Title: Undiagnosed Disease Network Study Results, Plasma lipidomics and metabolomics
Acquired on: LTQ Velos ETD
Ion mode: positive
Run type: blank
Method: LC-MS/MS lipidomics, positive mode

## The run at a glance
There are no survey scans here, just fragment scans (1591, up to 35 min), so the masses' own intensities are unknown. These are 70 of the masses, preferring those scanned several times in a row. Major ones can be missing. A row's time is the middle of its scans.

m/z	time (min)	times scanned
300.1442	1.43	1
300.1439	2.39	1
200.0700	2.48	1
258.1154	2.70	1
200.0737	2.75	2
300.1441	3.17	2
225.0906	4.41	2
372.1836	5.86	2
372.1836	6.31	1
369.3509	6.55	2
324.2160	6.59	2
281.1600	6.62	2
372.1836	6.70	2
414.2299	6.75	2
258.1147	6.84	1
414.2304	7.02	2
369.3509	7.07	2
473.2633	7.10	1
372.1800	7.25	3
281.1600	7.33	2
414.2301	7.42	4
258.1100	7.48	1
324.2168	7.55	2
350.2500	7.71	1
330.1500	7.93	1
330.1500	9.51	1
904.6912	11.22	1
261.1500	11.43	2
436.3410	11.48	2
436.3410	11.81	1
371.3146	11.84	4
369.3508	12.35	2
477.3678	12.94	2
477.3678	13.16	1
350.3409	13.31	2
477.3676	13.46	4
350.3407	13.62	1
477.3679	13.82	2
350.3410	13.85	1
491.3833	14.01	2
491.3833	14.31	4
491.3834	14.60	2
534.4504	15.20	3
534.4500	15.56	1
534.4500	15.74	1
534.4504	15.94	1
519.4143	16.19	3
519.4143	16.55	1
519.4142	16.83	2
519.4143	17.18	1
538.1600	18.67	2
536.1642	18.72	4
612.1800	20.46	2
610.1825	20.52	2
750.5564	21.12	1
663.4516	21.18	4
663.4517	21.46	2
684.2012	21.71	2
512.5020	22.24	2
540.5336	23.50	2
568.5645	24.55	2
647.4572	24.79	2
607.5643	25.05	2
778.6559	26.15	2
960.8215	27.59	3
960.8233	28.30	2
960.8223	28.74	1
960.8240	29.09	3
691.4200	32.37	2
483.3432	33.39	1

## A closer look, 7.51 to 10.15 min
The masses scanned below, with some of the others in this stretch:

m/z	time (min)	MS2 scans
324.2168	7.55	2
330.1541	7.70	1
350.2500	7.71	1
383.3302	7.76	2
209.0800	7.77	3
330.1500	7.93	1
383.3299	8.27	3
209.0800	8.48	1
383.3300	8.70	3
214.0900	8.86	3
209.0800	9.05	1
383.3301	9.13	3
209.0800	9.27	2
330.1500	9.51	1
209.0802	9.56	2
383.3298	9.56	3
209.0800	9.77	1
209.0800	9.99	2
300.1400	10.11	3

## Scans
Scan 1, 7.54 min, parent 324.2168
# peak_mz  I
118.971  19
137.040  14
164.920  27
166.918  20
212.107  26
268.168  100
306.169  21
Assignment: Tentative formulas, best first: C18H30NO4+ 0.24.

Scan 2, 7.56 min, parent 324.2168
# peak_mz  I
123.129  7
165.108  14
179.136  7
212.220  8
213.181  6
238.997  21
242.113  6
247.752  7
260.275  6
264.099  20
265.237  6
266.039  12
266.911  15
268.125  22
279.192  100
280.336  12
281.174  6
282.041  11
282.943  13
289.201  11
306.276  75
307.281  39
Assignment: Ion formula probably C18H30NO4+. Some main peaks are unassigned, so the spectrum may be mixed.

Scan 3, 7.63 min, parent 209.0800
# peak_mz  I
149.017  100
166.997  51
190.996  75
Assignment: Ion formula probably C11H13O4+. This scan alone may not settle the call. Some main peaks are unassigned, so the spectrum may be mixed.

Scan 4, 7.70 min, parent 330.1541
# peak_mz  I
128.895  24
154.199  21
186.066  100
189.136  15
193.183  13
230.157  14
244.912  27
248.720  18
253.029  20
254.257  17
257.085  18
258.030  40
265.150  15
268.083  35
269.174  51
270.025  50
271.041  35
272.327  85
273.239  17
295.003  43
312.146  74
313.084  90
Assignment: Mass differences fit H2O to 312.146, C2H8NO4P to 189.136.

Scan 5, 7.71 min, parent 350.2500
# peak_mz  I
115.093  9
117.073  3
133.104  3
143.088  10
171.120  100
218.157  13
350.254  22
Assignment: Tentative formulas, best first: C21H36NOS+ 0.89. The first would be C21H35NOS as [M+H]+.

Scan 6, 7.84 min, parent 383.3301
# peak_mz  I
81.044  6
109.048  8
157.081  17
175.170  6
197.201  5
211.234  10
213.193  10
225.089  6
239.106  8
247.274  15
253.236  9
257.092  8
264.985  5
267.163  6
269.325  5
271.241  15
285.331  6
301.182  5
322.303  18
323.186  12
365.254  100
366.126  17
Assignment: By mass alone: 109.048 C3H9O4+, 81.044 C4H5N2+.

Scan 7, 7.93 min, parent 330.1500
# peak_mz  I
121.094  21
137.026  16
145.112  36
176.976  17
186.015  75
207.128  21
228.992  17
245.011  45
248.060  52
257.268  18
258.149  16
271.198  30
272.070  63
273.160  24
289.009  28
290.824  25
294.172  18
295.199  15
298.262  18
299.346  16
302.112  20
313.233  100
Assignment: No annotation.

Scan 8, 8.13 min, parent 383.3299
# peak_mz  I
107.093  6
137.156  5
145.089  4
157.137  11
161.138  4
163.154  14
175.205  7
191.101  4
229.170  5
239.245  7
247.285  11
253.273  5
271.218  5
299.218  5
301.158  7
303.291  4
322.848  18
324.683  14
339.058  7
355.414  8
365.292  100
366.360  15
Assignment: Ion formula probably C27H43O+. This scan alone may not settle the call.

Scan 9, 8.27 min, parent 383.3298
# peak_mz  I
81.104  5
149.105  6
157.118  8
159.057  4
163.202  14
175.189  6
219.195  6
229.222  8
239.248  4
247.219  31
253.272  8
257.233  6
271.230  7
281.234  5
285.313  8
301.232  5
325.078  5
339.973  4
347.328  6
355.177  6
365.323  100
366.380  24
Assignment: Ion formula probably C27H43O+.

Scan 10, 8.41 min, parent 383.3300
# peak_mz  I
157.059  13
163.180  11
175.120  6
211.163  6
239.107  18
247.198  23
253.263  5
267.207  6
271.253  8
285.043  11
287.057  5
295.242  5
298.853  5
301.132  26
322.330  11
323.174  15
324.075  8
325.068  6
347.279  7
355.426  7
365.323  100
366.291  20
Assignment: Tentative formulas, best first: C27H43O+ 0.58. If C27H43O+: fragment formulas: 365.323 C27H41+, 295.242 C22H31+.

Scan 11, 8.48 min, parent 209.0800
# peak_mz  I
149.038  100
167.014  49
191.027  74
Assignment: Likely calcium adduct ion: CaC5H17N2O4+. This scan alone may not settle the call. Estimated probability 0.55.

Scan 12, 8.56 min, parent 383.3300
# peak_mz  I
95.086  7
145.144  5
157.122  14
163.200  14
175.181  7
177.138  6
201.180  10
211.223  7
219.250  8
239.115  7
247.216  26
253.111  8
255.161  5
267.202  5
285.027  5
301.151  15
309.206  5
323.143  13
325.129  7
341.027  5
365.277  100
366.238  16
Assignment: Ion formula probably C27H43O+. This scan alone may not settle the call.

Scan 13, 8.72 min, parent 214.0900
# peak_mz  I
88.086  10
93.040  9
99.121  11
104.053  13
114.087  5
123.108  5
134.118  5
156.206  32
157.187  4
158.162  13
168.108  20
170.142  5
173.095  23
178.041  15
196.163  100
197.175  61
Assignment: By mass alone: 88.086 C3H10N3+.

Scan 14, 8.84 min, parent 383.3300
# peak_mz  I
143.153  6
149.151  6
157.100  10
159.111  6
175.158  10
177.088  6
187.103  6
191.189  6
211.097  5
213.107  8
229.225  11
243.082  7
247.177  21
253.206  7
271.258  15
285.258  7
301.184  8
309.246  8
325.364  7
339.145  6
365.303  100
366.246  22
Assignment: Ion formula probably C27H43O+. This scan alone may not settle the call.

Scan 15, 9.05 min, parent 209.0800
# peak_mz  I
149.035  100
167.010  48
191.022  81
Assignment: Likely calcium adduct ion: CaC5H17N2O4+. Estimated probability 0.75.

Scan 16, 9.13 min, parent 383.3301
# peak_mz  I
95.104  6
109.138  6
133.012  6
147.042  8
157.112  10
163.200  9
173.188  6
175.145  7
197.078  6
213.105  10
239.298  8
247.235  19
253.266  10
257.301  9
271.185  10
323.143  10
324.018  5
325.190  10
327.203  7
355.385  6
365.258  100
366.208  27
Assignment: Ion formula probably C27H43O+. This scan alone may not settle the call.

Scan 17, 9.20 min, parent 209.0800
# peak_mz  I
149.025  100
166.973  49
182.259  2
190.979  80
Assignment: Ion formula probably C11H13O4+. Some main peaks are unassigned, so the spectrum may be mixed.

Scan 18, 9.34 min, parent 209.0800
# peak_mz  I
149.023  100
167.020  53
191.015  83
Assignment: Ion C11H13O4+, likely [M+H]+ of C11H12O4; structure open. Some main peaks are unassigned, so the spectrum may be mixed.

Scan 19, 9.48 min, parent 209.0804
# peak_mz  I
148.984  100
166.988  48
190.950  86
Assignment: Ion formula probably C11H13O4+. This scan alone may not settle the call. Some main peaks are unassigned, so the spectrum may be mixed.

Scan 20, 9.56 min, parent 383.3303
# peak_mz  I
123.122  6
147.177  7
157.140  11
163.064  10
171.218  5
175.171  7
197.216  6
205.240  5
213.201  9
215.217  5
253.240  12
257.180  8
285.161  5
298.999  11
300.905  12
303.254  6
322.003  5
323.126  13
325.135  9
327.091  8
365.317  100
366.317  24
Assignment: Ion formula probably C27H43O+.

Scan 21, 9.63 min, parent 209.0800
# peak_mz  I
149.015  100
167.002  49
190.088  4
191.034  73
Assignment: Ion formula probably C11H13O4+. This scan alone may not settle the call. Some main peaks are unassigned, so the spectrum may be mixed.

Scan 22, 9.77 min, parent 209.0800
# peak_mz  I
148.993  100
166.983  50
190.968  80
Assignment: Ion formula probably C11H13O4+. This scan alone may not settle the call. Some main peaks are unassigned, so the spectrum may be mixed.

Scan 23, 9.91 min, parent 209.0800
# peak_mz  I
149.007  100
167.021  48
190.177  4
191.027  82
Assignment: Ion formula probably C11H13O4+. This scan alone may not settle the call. Some main peaks are unassigned, so the spectrum may be mixed.

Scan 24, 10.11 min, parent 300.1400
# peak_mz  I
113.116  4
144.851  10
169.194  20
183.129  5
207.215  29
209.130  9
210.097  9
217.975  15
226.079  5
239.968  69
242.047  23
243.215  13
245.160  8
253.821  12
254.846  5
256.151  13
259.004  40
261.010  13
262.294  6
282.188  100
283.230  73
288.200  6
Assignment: Mass differences fit CO2 to 256.151.

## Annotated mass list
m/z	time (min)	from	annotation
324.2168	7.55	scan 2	tentatively C18H30NO4+ (the spectrum may be mixed)
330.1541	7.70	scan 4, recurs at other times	not assigned (perhaps background, or a peak's tail)
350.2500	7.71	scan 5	not assigned
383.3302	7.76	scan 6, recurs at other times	not assigned (perhaps background, or a peak's tail)
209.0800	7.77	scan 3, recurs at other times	tentatively C11H13O4+ (the spectrum may be mixed) (perhaps background, or a peak's tail)
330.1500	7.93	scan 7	not assigned
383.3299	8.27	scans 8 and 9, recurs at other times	tentatively C27H43O+ (perhaps background, or a peak's tail)
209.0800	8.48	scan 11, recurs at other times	probably a calcium adduct ion (perhaps background, or a peak's tail)
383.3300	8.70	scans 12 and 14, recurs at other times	tentatively C27H43O+ (perhaps background, or a peak's tail)
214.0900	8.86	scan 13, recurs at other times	not assigned (perhaps background, or a peak's tail)
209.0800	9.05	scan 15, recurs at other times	probably a calcium adduct ion (perhaps background, or a peak's tail)
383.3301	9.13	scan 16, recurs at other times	tentatively C27H43O+ (perhaps background, or a peak's tail)
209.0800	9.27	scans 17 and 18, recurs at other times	probably C11H12O4 [M+H]+ (the spectrum may be mixed) (perhaps background, or a peak's tail)
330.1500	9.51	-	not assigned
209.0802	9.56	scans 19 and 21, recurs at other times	tentatively C11H13O4+ (the spectrum may be mixed) (perhaps background, or a peak's tail)
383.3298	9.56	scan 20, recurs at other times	tentatively C27H43O+ (perhaps background, or a peak's tail)
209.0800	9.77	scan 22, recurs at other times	tentatively C11H13O4+ (the spectrum may be mixed) (perhaps background, or a peak's tail)
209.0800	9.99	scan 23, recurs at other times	tentatively C11H13O4+ (the spectrum may be mixed) (perhaps background, or a peak's tail)
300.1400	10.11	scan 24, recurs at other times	not assigned (perhaps background, or a peak's tail)